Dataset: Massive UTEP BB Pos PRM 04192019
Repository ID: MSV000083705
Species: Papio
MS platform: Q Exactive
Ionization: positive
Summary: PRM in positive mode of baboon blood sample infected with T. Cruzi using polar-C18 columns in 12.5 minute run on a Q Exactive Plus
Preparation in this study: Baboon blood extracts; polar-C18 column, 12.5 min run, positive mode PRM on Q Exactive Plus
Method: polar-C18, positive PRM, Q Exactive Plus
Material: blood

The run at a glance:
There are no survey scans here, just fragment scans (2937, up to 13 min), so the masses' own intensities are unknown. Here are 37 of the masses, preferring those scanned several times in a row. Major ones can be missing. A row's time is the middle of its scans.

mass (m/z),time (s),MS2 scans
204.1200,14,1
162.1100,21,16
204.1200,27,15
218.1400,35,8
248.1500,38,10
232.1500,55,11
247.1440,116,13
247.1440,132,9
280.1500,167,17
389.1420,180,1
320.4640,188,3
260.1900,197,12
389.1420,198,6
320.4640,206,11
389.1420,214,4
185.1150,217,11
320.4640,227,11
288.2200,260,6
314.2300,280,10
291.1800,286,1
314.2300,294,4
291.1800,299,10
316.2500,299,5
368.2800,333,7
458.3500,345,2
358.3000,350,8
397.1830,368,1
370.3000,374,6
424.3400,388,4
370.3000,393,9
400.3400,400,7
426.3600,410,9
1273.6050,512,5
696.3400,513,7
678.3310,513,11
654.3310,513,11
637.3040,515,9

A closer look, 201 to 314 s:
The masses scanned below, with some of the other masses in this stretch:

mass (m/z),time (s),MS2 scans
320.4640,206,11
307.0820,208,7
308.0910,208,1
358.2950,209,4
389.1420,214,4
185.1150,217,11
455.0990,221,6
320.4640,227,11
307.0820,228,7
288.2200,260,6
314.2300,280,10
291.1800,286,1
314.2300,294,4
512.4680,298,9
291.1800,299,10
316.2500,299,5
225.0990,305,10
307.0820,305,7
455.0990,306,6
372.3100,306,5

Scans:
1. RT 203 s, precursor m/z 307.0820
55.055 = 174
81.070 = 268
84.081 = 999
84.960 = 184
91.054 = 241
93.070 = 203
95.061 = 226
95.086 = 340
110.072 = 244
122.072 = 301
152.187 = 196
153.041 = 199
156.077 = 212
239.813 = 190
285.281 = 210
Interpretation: Ion formula probably C16H11N4O3+. This spectrum alone may not be enough to confirm it.

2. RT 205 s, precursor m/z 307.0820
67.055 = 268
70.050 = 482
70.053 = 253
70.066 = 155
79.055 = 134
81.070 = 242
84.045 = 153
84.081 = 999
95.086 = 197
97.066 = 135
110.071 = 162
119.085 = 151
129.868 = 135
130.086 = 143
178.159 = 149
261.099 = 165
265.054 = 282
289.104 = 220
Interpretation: Fragments with one fitting formula: 95.086 C7H11+, 84.081 C5H10N+, 84.045 C4H6NO+, 81.070 C6H9+, 79.055 C6H7+, 70.066 C4H8N+, 67.055 C5H7+. Often a marker: 84.081 (lysine or pipecolate immonium), 84.045 (glutamate or glutamine fragment), 70.066 (proline immonium); isomers are possible.

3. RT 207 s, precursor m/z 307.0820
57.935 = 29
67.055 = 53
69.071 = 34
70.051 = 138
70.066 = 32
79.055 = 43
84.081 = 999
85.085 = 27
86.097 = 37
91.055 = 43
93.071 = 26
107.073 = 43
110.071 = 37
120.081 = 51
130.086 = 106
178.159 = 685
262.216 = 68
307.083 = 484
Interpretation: Fragments with one fitting formula: 84.081 C5H10N+, 67.055 C5H7+. Often a marker: 84.081 (lysine or pipecolate immonium); isomers are possible.

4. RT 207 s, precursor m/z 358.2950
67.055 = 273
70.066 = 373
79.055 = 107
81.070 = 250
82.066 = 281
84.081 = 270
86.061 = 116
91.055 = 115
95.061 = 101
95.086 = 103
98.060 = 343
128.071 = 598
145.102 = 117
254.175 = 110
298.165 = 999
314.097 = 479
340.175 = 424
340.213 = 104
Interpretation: Ion formula probably C20H40NO4+. This scan alone may not settle the call.
Peak formulas, by exact mass: 145.102 C11H13+ | 128.071 C6H10NO2+ | 98.060 C5H8NO+ | 95.086 C7H11+ | 91.055 C7H7+ | 86.061 C4H8NO+ | 84.081 C5H10N+ | 82.066 C5H8N+ | 81.070 C6H9+ | 79.055 C6H7+ | 70.066 C4H8N+ | 67.055 C5H7+

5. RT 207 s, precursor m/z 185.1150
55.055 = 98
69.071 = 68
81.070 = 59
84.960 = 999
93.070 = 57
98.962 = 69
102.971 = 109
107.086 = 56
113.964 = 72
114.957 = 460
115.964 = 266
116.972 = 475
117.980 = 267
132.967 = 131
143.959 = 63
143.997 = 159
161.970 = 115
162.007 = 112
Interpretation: Likely inorganic or metal-containing ion. This scan alone may not settle the call.

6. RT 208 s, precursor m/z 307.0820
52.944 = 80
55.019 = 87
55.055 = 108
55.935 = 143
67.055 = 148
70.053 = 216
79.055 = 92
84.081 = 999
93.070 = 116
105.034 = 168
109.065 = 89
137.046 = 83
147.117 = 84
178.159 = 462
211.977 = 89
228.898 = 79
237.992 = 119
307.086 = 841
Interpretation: Fragments with one fitting formula: 147.117 C11H15+, 93.070 C7H9+, 84.081 C5H10N+, 79.055 C6H7+, 67.055 C5H7+, 55.055 C4H7+, 55.019 C3H3O+. Often a marker: 84.081 (lysine or pipecolate immonium); isomers are possible.

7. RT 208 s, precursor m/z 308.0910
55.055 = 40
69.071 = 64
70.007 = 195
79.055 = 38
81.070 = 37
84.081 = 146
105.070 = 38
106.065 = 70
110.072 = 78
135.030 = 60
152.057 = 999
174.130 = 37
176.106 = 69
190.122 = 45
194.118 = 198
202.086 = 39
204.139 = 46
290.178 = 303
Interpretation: Ion formula probably C17H11N5Na+. This scan alone may not settle the call.

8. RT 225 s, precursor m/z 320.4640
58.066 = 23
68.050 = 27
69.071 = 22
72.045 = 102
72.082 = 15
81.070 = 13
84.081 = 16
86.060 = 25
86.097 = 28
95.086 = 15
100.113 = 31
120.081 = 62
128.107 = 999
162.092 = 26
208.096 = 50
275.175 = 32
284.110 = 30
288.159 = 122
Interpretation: Fragments with one fitting formula: 120.081 C8H10N+, 72.045 C3H6NO+.

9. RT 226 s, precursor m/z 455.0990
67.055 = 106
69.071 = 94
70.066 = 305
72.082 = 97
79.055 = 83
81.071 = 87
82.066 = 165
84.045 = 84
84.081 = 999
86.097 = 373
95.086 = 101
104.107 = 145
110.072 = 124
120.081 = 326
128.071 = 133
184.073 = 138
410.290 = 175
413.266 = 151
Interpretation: Fragments with one fitting formula: 120.081 C8H10N+, 104.107 C5H14NO+, 95.086 C7H11+, 86.097 C5H12N+, 84.081 C5H10N+, 84.045 C4H6NO+, 82.066 C5H8N+, 81.071 C6H9+, 79.055 C6H7+, 72.082 C4H10N+, 70.066 C4H8N+, 69.071 C5H9+, 67.055 C5H7+. Often a marker: 120.081 (phenylalanine immonium), 84.081 (lysine or pipecolate immonium), 70.066 (proline immonium); isomers are possible.

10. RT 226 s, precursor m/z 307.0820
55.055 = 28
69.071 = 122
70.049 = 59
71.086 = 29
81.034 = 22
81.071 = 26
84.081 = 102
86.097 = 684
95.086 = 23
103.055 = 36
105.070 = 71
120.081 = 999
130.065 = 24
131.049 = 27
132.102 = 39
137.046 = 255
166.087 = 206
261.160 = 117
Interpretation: Ion formula probably C16H11N4O3+. This spectrum alone may not be enough to confirm it.

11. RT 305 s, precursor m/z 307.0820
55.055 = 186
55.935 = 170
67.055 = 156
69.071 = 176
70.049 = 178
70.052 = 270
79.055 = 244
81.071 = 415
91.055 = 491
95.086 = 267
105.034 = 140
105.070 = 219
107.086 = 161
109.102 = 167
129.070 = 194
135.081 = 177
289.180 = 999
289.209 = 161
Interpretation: Ion formula probably C16H11N4O3+. This spectrum alone may not be enough to confirm it.

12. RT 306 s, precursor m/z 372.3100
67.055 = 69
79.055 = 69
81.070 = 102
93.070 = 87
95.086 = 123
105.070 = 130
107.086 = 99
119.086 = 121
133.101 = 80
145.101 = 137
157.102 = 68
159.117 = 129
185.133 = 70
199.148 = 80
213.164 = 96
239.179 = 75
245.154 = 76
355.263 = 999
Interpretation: The ion is C21H42NO4+. This scan alone may not settle the call. Some main peaks are unassigned, so the spectrum may be mixed.

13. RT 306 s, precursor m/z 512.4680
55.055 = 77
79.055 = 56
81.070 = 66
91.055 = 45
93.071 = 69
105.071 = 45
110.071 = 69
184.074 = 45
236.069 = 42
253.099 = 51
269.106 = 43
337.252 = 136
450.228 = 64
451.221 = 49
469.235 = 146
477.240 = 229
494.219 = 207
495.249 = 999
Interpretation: Fragments with one fitting formula: 93.071 C7H9+, 81.070 C6H9+, 79.055 C6H7+, 55.055 C4H7+.

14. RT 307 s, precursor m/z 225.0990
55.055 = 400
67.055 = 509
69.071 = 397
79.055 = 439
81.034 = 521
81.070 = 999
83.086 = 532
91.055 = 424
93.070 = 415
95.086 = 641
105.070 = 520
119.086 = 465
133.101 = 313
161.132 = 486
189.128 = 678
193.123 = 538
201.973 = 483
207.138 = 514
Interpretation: Fragments with one fitting formula: 133.101 C10H13+, 119.086 C9H11+, 105.070 C8H9+, 95.086 C7H11+, 93.070 C7H9+, 91.055 C7H7+, 83.086 C6H11+, 81.070 C6H9+, 79.055 C6H7+, 69.071 C5H9+, 67.055 C5H7+, 55.055 C4H7+. Often a marker: 91.055 (benzyl or tropylium); isomers are possible.

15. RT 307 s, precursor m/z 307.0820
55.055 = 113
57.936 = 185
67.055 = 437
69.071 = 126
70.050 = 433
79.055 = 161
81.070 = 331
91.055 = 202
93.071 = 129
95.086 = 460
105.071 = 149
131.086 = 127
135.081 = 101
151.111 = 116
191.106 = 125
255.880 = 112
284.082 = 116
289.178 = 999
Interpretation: Ion formula probably C15H15O7+. This spectrum alone may not be enough to confirm it.
Peak formulas, by exact mass: 191.106 C12H15O2+ (C3O5 lost) | 135.081 C9H11O+ (C6H4O6 lost) | 131.086 C10H11+ (C5H4O7 lost) | 105.071 C8H9+ | 95.086 C7H11+ | 93.071 C7H9+ | 91.055 C7H7+ | 81.070 C6H9+ | 79.055 C6H7+ | 69.071 C5H9+ | 67.055 C5H7+ | 55.055 C4H7+

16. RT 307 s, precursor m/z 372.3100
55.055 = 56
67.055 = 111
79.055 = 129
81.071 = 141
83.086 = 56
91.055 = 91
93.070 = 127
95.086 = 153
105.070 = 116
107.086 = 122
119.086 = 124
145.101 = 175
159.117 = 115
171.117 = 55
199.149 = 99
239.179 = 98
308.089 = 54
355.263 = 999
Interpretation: The ion is C21H42NO4+. This scan alone may not settle the call.
Ranked candidates for C21H38O4 [M+NH4]+: Rioprostil, CCCCC(C)(O)CC=CC1C(O)CC(=O)C1CCCCCCCO 0.11 | none of these 0.89
Peak formulas, by exact mass: 199.149 C15H19+ | 171.117 C13H15+ | 159.117 C12H15+ | 145.101 C11H13+ | 119.086 C9H11+ | 107.086 C8H11+ | 105.070 C8H9+ | 95.086 C7H11+ | 93.070 C7H9+ | 91.055 C7H7+ | 83.086 C6H11+ | 81.071 C6H9+ | 79.055 C6H7+ | 67.055 C5H7+ | 55.055 C4H7+

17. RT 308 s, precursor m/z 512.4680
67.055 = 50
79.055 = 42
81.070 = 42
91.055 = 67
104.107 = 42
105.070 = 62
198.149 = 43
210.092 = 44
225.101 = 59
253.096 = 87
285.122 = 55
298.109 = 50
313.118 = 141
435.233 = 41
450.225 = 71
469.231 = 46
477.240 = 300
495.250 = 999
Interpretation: Fragments with one fitting formula: 105.070 C8H9+, 91.055 C7H7+.

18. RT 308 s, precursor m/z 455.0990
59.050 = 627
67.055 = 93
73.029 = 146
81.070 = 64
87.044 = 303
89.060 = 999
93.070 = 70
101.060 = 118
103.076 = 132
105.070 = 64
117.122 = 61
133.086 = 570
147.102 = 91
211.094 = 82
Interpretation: Fragments with one fitting formula: 105.070 C8H9+, 93.070 C7H9+, 89.060 C4H9O2+, 87.044 C4H7O2+, 81.070 C6H9+, 73.029 C3H5O2+, 67.055 C5H7+, 59.050 C3H7O+. Often a marker: 89.060 (polyethylene glycol unit); isomers are possible. Formula candidates: C23H19O10+ 0.34.

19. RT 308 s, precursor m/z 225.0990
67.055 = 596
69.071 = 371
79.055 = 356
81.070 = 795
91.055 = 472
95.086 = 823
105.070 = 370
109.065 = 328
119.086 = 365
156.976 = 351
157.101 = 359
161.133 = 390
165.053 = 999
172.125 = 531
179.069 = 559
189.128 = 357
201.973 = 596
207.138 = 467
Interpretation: Fragments with one fitting formula: 157.101 C12H13+, 119.086 C9H11+, 105.070 C8H9+, 95.086 C7H11+, 91.055 C7H7+, 81.070 C6H9+, 79.055 C6H7+, 69.071 C5H9+, 67.055 C5H7+. Often a marker: 91.055 (benzyl or tropylium); isomers are possible. Formula candidates: C9H13N4O3+ 0.18.

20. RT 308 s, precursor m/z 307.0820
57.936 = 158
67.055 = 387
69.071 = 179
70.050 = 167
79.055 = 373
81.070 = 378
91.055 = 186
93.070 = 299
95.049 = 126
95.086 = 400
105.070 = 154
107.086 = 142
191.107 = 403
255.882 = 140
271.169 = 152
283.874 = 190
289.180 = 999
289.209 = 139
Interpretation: Ion formula probably C15H15O7+. This spectrum alone may not be enough to confirm it.
Peak formulas, by exact mass: 191.107 C12H15O2+ (C3O5 lost) | 107.086 C8H11+ (C7H4O7 lost) | 105.070 C8H9+ | 95.086 C7H11+ | 95.049 C6H7O+ | 93.070 C7H9+ | 91.055 C7H7+ | 81.070 C6H9+ | 79.055 C6H7+ | 69.071 C5H9+ | 67.055 C5H7+

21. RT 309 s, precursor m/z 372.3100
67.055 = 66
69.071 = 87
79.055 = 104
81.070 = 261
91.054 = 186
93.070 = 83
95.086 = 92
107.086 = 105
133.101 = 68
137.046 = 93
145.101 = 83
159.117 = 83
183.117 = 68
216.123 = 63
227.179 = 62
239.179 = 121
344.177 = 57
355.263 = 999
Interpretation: The ion is C21H42NO4+. This scan alone may not settle the call. Some main peaks are unassigned, so the spectrum may be mixed.

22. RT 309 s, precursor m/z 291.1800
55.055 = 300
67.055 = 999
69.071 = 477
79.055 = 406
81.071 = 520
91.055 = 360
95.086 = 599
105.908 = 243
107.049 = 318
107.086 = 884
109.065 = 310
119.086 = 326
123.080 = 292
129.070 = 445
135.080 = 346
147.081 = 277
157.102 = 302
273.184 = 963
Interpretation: C14H27O6+; most likely C14H26O6 as [M+H]+. No structure assigned. This scan alone may not settle the call.
Ranked candidates for C14H26O6 [M+H]+: 6-[2-(2-butoxyethoxy)ethoxy]-6-oxohexanoic acid, CCCCOCCOCCOC(=O)CCCCC(=O)O 0.38 | none of these 0.62
Peak formulas, by exact mass: 157.102 C12H13+ | 147.081 C10H11O+ | 135.080 C9H11O+ | 129.070 C10H9+ | 123.080 C8H11O+ | 119.086 C9H11+ | 109.065 C7H9O+ | 107.086 C8H11+ | 107.049 C7H7O+ | 95.086 C7H11+ (C7H16O6 lost) | 91.055 C7H7+ | 81.071 C6H9+ | 79.055 C6H7+ | 69.071 C5H9+ | 67.055 C5H7+ | 55.055 C4H7+

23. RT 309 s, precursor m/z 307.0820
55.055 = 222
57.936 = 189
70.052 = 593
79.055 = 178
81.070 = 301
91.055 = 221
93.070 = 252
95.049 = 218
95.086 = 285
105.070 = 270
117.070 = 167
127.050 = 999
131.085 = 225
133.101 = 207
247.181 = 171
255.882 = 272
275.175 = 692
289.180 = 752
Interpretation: Ion formula probably C15H15O7+. This spectrum alone may not be enough to confirm it.

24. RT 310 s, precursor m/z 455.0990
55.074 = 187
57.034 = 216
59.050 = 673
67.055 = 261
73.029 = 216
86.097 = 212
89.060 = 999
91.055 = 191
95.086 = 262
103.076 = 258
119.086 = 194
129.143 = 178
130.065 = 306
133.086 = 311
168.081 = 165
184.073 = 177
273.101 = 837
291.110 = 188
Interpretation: Fragments with one fitting formula: 119.086 C9H11+, 95.086 C7H11+, 91.055 C7H7+, 89.060 C4H9O2+, 86.097 C5H12N+, 73.029 C3H5O2+, 67.055 C5H7+, 59.050 C3H7O+, 57.034 C3H5O+. Often a marker: 91.055 (benzyl or tropylium), 89.060 (polyethylene glycol unit); isomers are possible.

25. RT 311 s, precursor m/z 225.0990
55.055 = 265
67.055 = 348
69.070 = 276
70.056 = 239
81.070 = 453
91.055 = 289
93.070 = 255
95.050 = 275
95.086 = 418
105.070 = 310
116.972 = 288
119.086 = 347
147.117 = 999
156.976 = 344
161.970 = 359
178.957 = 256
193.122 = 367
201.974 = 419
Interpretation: Fragments with one fitting formula: 105.070 C8H9+, 95.086 C7H11+, 93.070 C7H9+, 91.055 C7H7+, 81.070 C6H9+, 69.070 C5H9+, 67.055 C5H7+, 55.055 C4H7+. Often a marker: 91.055 (benzyl or tropylium); isomers are possible.

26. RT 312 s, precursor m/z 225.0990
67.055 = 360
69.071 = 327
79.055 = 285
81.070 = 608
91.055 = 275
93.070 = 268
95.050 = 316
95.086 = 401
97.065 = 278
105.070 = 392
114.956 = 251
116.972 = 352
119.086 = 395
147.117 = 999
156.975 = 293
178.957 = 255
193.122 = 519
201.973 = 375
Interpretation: Fragments with one fitting formula: 119.086 C9H11+, 95.086 C7H11+, 93.070 C7H9+, 91.055 C7H7+, 81.070 C6H9+, 79.055 C6H7+, 69.071 C5H9+, 67.055 C5H7+. Often a marker: 91.055 (benzyl or tropylium); isomers are possible.

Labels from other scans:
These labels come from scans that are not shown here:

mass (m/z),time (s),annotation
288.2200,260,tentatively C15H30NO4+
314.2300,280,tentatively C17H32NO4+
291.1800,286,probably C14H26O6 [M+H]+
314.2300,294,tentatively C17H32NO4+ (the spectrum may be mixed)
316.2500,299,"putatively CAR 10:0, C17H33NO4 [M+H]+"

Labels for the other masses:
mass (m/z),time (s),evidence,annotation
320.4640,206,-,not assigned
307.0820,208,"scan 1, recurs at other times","tentatively C16H11N4O3+ (perhaps background, or a peak's tail)"
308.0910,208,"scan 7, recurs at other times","tentatively C17H11N5Na+ (perhaps background, or a peak's tail)"
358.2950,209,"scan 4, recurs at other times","tentatively C20H40NO4+ (perhaps background, or a peak's tail)"
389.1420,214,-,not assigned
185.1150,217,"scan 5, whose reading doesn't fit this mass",not assigned
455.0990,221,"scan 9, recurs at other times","not assigned (perhaps background, or a peak's tail)"
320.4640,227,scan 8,not assigned
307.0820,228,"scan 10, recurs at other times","tentatively C16H11N4O3+ (perhaps background, or a peak's tail)"
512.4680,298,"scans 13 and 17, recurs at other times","not assigned (perhaps background, or a peak's tail)"
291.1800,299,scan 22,probably C14H26O6 [M+H]+
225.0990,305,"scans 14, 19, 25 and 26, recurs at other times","not assigned (perhaps background, or a peak's tail)"
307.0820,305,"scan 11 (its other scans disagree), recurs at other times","tentatively C16H11N4O3+ (perhaps background, or a peak's tail)"
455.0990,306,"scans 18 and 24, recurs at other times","not assigned (perhaps background, or a peak's tail)"
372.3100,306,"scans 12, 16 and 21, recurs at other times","probably C21H42NO4+ (the spectrum may be mixed) (perhaps background, or a peak's tail)"